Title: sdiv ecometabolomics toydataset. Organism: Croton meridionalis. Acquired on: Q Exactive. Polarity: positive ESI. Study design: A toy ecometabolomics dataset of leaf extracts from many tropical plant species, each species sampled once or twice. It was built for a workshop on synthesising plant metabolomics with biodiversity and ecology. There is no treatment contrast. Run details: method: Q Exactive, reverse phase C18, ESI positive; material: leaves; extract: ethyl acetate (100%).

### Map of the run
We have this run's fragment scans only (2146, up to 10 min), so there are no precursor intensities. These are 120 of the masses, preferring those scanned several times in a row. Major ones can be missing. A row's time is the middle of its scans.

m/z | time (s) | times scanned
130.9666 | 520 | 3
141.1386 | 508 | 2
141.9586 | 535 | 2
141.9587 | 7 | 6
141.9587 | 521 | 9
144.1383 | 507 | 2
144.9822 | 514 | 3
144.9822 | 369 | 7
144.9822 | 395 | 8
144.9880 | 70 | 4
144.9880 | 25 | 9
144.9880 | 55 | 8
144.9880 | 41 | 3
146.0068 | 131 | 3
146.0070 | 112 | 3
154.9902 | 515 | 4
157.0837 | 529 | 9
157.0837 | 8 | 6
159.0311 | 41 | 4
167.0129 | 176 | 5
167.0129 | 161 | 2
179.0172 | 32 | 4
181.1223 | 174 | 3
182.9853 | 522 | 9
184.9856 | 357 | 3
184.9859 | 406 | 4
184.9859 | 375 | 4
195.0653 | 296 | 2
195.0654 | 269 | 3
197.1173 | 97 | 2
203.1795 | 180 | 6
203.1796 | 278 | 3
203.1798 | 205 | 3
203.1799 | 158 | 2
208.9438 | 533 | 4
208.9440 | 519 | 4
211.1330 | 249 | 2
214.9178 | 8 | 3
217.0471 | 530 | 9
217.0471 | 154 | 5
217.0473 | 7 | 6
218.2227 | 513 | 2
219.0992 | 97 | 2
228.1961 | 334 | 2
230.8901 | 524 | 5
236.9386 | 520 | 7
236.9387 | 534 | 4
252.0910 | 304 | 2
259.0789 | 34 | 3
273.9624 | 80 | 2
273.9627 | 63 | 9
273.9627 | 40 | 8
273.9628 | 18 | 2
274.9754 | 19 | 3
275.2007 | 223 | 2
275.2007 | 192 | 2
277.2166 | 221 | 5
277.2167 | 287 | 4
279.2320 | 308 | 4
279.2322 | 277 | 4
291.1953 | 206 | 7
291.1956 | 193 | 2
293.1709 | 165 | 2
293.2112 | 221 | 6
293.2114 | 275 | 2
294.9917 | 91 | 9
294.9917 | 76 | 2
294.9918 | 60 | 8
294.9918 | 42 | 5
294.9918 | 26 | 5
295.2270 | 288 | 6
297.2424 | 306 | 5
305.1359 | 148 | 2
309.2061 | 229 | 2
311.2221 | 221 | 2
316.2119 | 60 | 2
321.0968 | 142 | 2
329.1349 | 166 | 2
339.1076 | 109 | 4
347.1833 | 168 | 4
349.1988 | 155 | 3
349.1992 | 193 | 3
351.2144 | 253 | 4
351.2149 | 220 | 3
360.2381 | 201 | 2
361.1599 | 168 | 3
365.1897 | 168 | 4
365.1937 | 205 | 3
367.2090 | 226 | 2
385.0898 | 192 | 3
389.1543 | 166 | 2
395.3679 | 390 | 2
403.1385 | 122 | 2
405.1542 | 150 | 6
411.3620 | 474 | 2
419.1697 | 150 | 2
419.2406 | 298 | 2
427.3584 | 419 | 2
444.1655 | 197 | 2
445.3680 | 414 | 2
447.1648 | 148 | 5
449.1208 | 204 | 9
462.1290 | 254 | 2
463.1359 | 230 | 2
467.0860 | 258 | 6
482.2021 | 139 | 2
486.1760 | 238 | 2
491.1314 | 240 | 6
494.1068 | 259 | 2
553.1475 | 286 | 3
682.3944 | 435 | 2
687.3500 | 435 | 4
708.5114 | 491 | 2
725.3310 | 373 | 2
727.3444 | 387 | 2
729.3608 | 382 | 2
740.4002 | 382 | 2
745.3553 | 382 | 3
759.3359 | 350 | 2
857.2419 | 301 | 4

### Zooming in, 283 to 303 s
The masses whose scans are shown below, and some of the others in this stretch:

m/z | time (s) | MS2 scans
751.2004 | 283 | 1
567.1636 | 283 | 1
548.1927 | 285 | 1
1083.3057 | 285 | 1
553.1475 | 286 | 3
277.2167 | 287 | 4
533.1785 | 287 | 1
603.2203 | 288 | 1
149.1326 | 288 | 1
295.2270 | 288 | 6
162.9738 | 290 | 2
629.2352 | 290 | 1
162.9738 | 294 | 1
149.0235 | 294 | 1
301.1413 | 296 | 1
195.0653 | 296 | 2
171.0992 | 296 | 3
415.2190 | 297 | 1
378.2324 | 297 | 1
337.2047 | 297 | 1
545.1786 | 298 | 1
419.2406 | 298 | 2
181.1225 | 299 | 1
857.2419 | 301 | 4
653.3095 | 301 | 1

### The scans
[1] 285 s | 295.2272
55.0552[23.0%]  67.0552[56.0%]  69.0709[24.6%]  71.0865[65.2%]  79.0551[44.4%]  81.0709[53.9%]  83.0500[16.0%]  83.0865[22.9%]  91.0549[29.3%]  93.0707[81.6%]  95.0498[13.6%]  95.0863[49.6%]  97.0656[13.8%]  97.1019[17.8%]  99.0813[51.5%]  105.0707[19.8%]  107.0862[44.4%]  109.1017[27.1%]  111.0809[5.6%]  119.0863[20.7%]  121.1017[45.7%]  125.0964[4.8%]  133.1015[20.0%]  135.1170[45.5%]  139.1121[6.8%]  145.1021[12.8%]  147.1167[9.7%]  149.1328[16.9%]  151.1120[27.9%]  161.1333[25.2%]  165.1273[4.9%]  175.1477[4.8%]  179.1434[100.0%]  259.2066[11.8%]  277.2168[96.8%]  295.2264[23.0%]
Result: Tentatively the lipid FA 18:3;O (C18H30O3, [M+H]+).
Annotated peaks:
  295.2264 = C18H31O3+ (precursor)
  277.2168 = C18H29O2+ (loss of H2O)
  259.2066 = C18H27O+ (loss of 2 H2O)
  179.1434 = C12H19O+
  165.1273 = C11H17O+
  161.1333 = C12H17+
  151.1120 = C10H15O+
  149.1328 = C11H17+
  147.1167 = C11H15+
  145.1021 = C11H13+
  139.1121 = C9H15O+
  135.1170 = C10H15+
  133.1015 = C10H13+
  125.0964 = C8H13O+
  121.1017 = C9H13+
  119.0863 = C9H11+
  111.0809 = C7H11O+
  109.1017 = C8H13+
  107.0862 = C8H11+
  105.0707 = C8H9+
  99.0813 = C6H11O+
  97.1019 = C7H13+
  97.0656 = C6H9O+
  95.0863 = C7H11+
  95.0498 = C6H7O+
  93.0707 = C7H9+
  91.0549 = C7H7+
  83.0865 = C6H11+
  83.0500 = C5H7O+
  81.0709 = C6H9+
  79.0551 = C6H7+
  71.0865 = C5H11+
  69.0709 = C5H9+
  67.0552 = C5H7+
  55.0552 = C4H7+

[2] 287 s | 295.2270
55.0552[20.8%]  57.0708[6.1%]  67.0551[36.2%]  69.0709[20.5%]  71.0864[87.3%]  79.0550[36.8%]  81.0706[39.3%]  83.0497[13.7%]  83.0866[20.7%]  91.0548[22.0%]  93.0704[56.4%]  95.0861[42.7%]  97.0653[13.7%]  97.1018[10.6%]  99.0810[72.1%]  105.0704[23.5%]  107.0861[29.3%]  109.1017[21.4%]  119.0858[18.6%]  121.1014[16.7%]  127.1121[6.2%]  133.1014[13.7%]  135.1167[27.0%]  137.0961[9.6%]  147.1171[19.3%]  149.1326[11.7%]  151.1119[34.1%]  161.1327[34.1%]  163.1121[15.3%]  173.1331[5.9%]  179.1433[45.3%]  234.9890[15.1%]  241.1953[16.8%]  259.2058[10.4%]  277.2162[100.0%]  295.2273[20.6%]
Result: Tentatively the lipid FA 18:3;O (C18H30O3, [M+H]+).
Annotated peaks:
  295.2273 = C18H31O3+ (precursor)
  277.2162 = C18H29O2+ (loss of H2O)
  259.2058 = C18H27O+ (loss of 2 H2O)
  241.1953 = C18H25+ (loss of 3 H2O)
  179.1433 = C12H19O+
  163.1121 = C11H15O+
  161.1327 = C12H17+
  151.1119 = C10H15O+
  149.1326 = C11H17+
  147.1171 = C11H15+
  137.0961 = C9H13O+
  135.1167 = C10H15+
  133.1014 = C10H13+
  127.1121 = C8H15O+
  121.1014 = C9H13+
  119.0858 = C9H11+
  109.1017 = C8H13+
  107.0861 = C8H11+
  105.0704 = C8H9+
  99.0810 = C6H11O+
  97.1018 = C7H13+
  97.0653 = C6H9O+
  95.0861 = C7H11+
  93.0704 = C7H9+
  91.0548 = C7H7+
  83.0866 = C6H11+
  83.0497 = C5H7O+
  81.0706 = C6H9+
  79.0550 = C6H7+
  71.0864 = C5H11+
  69.0709 = C5H9+
  67.0551 = C5H7+
  57.0708 = C4H9+
  55.0552 = C4H7+

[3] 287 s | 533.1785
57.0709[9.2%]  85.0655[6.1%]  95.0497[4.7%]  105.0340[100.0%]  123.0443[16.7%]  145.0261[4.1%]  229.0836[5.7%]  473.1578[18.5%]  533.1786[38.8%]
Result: Neutral losses: C2H4O2 to 473.1578. Candidate ion formulas, none certain: C28H30NaO9+, score 0.57. The first would be C28H30O9 as [M+Na]+. Under C28H30NaO9+: assigned product ions: 473.1578 C26H26NaO7+, 229.0836 C12H14NaO3+, 145.0261 C7H6NaO2+, 123.0443 C7H7O2+, 105.0340 C7H5O+, 95.0497 C6H7O+, 85.0655 C5H9O+, 57.0709 C4H9+. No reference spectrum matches.

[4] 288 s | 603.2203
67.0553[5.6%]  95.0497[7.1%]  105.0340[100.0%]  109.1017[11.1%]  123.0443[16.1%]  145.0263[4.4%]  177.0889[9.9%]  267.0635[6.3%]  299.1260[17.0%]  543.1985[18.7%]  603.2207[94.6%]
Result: Ion formula probably C32H36NaO10+.
Annotated peaks:
  603.2207 = C32H36NaO10+ (precursor)
  543.1985 = C30H32NaO8+ (loss of C2H4O2)
  299.1260 = C16H20NaO4+
  267.0635 = C14H12NaO4+
  177.0889 = C9H14NaO2+
  145.0263 = C7H6NaO2+
  123.0443 = C7H7O2+
  109.1017 = C8H13+
  105.0340 = C7H5O+
  95.0497 = C6H7O+
  67.0553 = C5H7+

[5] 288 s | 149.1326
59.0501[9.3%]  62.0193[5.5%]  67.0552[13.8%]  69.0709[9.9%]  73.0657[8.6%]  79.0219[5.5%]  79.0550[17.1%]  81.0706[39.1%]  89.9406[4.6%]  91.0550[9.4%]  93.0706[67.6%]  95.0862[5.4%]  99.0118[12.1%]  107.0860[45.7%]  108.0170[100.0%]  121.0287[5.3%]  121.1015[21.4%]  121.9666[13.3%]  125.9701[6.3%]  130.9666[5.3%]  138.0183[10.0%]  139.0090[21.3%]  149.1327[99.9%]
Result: Composition C11H17+; not identified further. A better scan would help confirm this.
Annotated peaks:
  149.1327 = C11H17+ (precursor)
  121.1015 = C9H13+ (loss of C2H4)
  107.0860 = C8H11+ (loss of C3H6)
  95.0862 = C7H11+ (loss of C4H6)
  93.0706 = C7H9+ (loss of C4H8)
  91.0550 = C7H7+ (loss of C4H10)
  81.0706 = C6H9+ (loss of C5H8)
  79.0550 = C6H7+ (loss of C5H10)
  69.0709 = C5H9+ (loss of C6H8)
  67.0552 = C5H7+ (loss of C6H10)
Candidates for C11H18O [M+H-H2O]+, with the chance of each:
  2-(4-methylcyclohex-3-en-1-yl)but-3-en-2-ol, C=CC(C)(O)C1CC=C(C)CC1 0.21
  Nopol, CC1(C)C2CC=C(CCO)C1C2 0.19
  2,5,5-trimethyl-6-methylidenebicyclo[2.2.1]heptan-2-ol, C=C1C2CC(CC2(C)O)C1(C)C 0.13
  something else 0.47

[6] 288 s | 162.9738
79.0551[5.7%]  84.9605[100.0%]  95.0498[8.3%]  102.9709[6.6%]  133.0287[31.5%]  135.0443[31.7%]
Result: Probably not a sample metabolite as such: calcium adduct ion, CaC3H7O3S+.

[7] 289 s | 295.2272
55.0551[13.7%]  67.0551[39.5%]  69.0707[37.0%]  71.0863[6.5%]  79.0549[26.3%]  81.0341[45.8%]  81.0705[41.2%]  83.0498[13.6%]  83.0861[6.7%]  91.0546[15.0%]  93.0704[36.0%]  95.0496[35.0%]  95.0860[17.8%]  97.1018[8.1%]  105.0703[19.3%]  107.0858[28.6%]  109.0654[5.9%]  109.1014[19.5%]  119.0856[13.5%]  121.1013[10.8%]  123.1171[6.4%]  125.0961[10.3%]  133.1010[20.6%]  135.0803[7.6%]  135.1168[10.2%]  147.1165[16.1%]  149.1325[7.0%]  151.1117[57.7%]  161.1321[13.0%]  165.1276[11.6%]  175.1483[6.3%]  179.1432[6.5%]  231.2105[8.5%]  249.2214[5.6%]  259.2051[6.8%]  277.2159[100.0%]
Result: Tentatively the lipid FA 18:3;O (C18H30O3, [M+H]+).
Annotated peaks:
  277.2159 = C18H29O2+ (loss of H2O)
  249.2214 = C17H29O+ (loss of CH2O2)
  231.2105 = C17H27+ (loss of CH2O2 + H2O)
  179.1432 = C12H19O+
  175.1483 = C13H19+
  165.1276 = C11H17O+
  151.1117 = C10H15O+
  149.1325 = C11H17+
  147.1165 = C11H15+
  135.1168 = C10H15+
  135.0803 = C9H11O+
  133.1010 = C10H13+
  125.0961 = C8H13O+
  123.1171 = C9H15+
  121.1013 = C9H13+
  119.0856 = C9H11+
  109.1014 = C8H13+
  109.0654 = C7H9O+
  107.0858 = C8H11+
  105.0703 = C8H9+
  97.1018 = C7H13+
  95.0860 = C7H11+
  95.0496 = C6H7O+
  93.0704 = C7H9+
  91.0546 = C7H7+
  83.0861 = C6H11+
  83.0498 = C5H7O+
  81.0705 = C6H9+
  81.0341 = C5H5O+
  79.0549 = C6H7+
  71.0863 = C5H11+
  69.0707 = C5H9+
  67.0551 = C5H7+
  55.0551 = C4H7+

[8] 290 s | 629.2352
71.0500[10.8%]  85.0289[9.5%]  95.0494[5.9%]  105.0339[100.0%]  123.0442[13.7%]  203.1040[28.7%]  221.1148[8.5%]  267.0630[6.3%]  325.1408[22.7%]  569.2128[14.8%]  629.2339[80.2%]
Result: By mass alone: 85.0289 C4H5O2+, 71.0500 C4H7O+. Candidate ion formulas, none certain: C31H37N2O12+, score 0.10. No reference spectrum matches.

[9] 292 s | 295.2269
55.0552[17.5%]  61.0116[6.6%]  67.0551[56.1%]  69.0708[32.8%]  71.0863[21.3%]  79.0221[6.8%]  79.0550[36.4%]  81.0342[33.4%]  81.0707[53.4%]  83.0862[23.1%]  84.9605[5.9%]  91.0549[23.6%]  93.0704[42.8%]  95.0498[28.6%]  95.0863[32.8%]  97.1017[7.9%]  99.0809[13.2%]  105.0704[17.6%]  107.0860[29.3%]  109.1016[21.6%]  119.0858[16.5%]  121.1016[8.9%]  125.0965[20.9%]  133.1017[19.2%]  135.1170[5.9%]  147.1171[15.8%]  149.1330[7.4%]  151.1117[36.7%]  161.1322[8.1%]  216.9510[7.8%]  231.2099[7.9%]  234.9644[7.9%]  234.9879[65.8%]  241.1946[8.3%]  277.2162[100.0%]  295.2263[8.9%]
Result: Tentatively the lipid FA 18:3;O (C18H30O3, [M+H]+).
Annotated peaks:
  295.2263 = C18H31O3+ (precursor)
  277.2162 = C18H29O2+ (loss of H2O)
  161.1322 = C12H17+
  151.1117 = C10H15O+
  149.1330 = C11H17+
  147.1171 = C11H15+
  135.1170 = C10H15+
  133.1017 = C10H13+
  125.0965 = C8H13O+
  121.1016 = C9H13+
  119.0858 = C9H11+
  109.1016 = C8H13+
  107.0860 = C8H11+
  105.0704 = C8H9+
  99.0809 = C6H11O+
  97.1017 = C7H13+
  95.0863 = C7H11+
  95.0498 = C6H7O+
  93.0704 = C7H9+
  91.0549 = C7H7+
  83.0862 = C6H11+
  81.0707 = C6H9+
  81.0342 = C5H5O+
  79.0550 = C6H7+
  71.0863 = C5H11+
  69.0708 = C5H9+
  67.0551 = C5H7+
  55.0552 = C4H7+

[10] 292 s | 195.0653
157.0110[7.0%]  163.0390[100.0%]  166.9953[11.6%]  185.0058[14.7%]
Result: Likely Dimethyl phthalate, COC(=O)c1ccccc1C(=O)OC (C10H10O4, [M+H]+). Class: Benzene and substituted derivatives.
Annotated peaks:
  163.0390 = C9H7O3+ (loss of CH4O)
Candidates for C10H10O4 [M+H]+, with the chance of each:
  Dimethyl phthalate, COC(=O)c1ccccc1C(=O)OC 0.72
  something else 0.28

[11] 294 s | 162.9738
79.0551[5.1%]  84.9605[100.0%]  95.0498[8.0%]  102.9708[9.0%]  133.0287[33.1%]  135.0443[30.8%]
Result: Probably not a sample metabolite as such: calcium adduct ion, CaC3H7O3S+.

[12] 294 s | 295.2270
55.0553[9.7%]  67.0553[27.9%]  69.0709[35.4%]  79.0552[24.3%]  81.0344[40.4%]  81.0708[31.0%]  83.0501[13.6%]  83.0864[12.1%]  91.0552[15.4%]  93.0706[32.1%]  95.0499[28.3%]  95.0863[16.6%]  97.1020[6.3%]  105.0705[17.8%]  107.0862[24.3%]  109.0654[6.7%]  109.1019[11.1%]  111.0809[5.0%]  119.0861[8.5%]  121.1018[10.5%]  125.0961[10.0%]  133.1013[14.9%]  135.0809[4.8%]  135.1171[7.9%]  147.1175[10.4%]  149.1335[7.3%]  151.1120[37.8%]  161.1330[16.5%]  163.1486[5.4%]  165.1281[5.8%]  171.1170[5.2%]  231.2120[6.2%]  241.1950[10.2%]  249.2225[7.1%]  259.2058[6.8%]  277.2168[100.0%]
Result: Tentatively the lipid FA 18:3;O (C18H30O3, [M+H]+).
Annotated peaks:
  277.2168 = C18H29O2+ (loss of H2O)
  259.2058 = C18H27O+ (loss of 2 H2O)
  249.2225 = C17H29O+ (loss of CH2O2)
  241.1950 = C18H25+ (loss of 3 H2O)
  231.2120 = C17H27+ (loss of CH2O2 + H2O)
  165.1281 = C11H17O+
  163.1486 = C12H19+
  161.1330 = C12H17+
  151.1120 = C10H15O+
  149.1335 = C11H17+
  147.1175 = C11H15+
  135.1171 = C10H15+
  135.0809 = C9H11O+
  133.1013 = C10H13+
  125.0961 = C8H13O+
  121.1018 = C9H13+
  119.0861 = C9H11+
  111.0809 = C7H11O+
  109.1019 = C8H13+
  109.0654 = C7H9O+
  107.0862 = C8H11+
  105.0705 = C8H9+
  97.1020 = C7H13+
  95.0863 = C7H11+
  95.0499 = C6H7O+
  93.0706 = C7H9+
  91.0552 = C7H7+
  83.0864 = C6H11+
  83.0501 = C5H7O+
  81.0708 = C6H9+
  81.0344 = C5H5O+
  79.0552 = C6H7+
  69.0709 = C5H9+
  67.0553 = C5H7+
  55.0553 = C4H7+

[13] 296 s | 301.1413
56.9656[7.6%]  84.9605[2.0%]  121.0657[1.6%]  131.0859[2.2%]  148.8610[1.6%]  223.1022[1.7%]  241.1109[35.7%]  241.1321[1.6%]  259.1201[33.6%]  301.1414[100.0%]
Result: Composition C16H22NaO4+; not identified further. This ion alone may not settle the call.

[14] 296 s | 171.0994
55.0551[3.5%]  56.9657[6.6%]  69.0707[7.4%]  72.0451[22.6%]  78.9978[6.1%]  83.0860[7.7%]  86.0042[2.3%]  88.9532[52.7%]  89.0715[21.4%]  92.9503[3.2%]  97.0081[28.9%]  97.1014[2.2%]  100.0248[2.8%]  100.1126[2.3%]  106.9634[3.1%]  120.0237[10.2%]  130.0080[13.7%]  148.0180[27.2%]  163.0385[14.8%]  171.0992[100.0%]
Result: No confident formula. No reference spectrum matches.

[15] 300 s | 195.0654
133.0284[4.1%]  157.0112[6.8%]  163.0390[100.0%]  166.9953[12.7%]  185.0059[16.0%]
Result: Likely Dimethyl phthalate, COC(=O)c1ccccc1C(=O)OC (C10H10O4, [M+H]+). Class: Benzene and substituted derivatives.
Annotated peaks:
  163.0390 = C9H7O3+ (loss of CH4O)
  133.0284 = C8H5O2+ (loss of C2H6O2)
Candidates for C10H10O4 [M+H]+, with the chance of each:
  Dimethyl phthalate, COC(=O)c1ccccc1C(=O)OC 0.72
  something else 0.28

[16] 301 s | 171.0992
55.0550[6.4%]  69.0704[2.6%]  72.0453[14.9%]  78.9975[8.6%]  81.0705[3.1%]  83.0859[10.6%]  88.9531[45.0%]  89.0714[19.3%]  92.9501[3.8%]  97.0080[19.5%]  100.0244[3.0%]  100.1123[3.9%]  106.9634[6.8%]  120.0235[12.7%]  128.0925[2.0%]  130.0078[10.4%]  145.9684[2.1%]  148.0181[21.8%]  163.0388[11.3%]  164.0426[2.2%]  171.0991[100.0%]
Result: No confident formula. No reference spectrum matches.

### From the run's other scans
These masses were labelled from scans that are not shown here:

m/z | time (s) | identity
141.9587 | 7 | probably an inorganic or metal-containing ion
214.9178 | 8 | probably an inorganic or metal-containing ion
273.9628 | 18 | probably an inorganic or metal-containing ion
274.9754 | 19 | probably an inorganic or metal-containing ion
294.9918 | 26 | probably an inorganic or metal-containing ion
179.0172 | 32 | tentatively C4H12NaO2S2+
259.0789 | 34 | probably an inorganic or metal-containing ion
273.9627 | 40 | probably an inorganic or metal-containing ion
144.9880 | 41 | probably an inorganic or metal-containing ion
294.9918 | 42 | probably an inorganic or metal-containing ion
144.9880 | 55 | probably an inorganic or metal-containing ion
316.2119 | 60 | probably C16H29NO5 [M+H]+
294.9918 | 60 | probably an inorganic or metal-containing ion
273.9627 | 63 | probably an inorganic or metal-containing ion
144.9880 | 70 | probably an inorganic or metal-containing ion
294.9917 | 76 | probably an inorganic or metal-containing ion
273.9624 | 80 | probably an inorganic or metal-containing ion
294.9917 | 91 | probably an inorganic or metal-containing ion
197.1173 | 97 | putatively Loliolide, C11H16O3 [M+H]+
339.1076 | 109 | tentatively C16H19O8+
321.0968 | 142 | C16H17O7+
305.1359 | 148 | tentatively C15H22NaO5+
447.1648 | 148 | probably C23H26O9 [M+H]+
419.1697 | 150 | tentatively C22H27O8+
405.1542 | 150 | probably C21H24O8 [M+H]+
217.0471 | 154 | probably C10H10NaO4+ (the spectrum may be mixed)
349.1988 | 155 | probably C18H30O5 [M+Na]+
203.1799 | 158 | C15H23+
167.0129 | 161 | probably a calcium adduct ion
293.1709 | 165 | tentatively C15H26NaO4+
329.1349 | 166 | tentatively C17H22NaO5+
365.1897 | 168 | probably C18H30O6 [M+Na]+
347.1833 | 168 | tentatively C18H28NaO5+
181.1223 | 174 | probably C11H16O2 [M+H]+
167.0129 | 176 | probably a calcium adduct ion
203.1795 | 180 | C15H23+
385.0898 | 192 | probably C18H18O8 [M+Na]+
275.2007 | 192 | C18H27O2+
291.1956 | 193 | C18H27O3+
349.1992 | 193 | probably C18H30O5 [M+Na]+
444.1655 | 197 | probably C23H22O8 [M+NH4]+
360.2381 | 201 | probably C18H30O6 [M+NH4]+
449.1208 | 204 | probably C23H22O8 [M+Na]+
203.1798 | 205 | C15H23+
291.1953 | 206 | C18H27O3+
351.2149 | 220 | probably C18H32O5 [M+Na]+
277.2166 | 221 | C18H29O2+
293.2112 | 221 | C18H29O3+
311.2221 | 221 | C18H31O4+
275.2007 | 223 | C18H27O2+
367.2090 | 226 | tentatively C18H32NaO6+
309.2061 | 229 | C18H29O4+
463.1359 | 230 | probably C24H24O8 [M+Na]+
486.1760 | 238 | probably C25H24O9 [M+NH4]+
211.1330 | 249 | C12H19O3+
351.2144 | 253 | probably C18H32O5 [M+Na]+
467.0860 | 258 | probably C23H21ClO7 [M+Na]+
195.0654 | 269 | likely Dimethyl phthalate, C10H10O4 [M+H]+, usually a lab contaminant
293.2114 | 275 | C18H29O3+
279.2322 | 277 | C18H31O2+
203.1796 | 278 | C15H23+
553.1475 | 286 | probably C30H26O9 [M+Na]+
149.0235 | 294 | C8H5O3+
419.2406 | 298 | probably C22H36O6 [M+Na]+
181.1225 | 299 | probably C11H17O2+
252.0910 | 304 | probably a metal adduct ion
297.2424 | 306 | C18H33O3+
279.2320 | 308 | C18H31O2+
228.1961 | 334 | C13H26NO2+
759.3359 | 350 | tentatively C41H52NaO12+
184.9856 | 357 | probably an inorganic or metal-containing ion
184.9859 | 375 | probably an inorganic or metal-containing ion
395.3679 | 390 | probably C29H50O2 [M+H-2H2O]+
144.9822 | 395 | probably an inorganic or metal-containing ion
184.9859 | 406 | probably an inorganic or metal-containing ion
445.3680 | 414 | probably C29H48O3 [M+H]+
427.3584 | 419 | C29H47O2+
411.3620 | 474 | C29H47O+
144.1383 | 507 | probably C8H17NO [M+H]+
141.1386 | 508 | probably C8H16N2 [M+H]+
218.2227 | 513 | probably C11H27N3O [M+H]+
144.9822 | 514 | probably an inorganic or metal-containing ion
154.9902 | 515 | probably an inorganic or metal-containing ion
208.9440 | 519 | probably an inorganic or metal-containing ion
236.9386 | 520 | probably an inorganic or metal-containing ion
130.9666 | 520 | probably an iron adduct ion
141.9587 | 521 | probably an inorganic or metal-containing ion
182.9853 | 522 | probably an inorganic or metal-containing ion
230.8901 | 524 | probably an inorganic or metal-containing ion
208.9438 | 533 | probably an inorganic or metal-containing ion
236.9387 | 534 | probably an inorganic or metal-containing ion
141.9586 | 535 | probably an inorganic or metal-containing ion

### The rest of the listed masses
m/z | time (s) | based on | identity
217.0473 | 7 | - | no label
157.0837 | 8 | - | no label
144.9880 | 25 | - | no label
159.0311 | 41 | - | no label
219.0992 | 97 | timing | probably [M+Na]+ of the molecule that gives 197.1173 (putatively Loliolide)
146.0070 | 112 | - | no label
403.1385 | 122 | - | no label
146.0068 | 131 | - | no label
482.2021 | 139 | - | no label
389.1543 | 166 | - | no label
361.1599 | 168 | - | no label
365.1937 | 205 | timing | probably [M+Na]+ of the molecule that gives 360.2381 (C18H30O6)
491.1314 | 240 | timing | probably [M+Na]+ of the molecule that gives 486.1760 (C25H24O9)
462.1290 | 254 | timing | probably [M+NH4]+ of the molecule that gives 467.0860 (C23H21ClO7)
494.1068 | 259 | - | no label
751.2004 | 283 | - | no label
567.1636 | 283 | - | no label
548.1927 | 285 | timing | probably [M+NH4]+ of the molecule that gives 553.1475 (C30H26O9)
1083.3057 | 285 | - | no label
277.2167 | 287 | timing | probably [M+H-H2O]+ of the molecule that gives 295.2270 (tentatively FA 18:3;O)
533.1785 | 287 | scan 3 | no label
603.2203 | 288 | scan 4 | tentatively C32H36NaO10+
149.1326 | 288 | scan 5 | probably C11H17+
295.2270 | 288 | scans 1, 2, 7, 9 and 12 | tentatively FA 18:3;O, C18H30O3 [M+H]+
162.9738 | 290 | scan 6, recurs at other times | probably a calcium adduct ion (perhaps background, or a peak's tail)
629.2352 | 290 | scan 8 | no label
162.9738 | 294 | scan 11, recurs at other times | probably a calcium adduct ion (perhaps background, or a peak's tail)
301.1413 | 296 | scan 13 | probably C16H22NaO4+
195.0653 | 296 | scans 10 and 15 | likely Dimethyl phthalate, C10H10O4 [M+H]+, usually a lab contaminant
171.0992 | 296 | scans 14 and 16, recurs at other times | no label (perhaps background, or a peak's tail)
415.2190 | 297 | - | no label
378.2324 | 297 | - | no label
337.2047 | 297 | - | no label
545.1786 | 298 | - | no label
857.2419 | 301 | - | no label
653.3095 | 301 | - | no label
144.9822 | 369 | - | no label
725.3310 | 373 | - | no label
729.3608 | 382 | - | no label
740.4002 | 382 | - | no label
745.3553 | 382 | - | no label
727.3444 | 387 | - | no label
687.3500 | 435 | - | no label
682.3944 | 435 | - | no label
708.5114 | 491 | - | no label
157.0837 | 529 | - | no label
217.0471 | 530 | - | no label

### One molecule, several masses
- At 97 s, 2 masses probably come from one molecule, putatively Loliolide (C11H16O3): 197.1173 [M+H]+ and 219.0992 [M+Na]+.
- At 201 s, 2 masses probably come from one molecule, C18H30O6: 360.2381 [M+NH4]+ and 365.1937 [M+Na]+.
- At 238 s, 2 masses probably come from one molecule, C25H24O9: 486.1760 [M+NH4]+ and 491.1314 [M+Na]+.
- At 258 s, 2 masses probably come from one molecule, C23H21ClO7: 467.0860 [M+Na]+ and 462.1290 [M+NH4]+.
- At 286 s, 2 masses probably come from one molecule, C30H26O9: 553.1475 [M+Na]+ and 548.1927 [M+NH4]+.
- At 288 s, 2 masses probably come from one molecule, tentatively FA 18:3;O (C18H30O3): 295.2270 [M+H]+ and 277.2167 [M+H-H2O]+.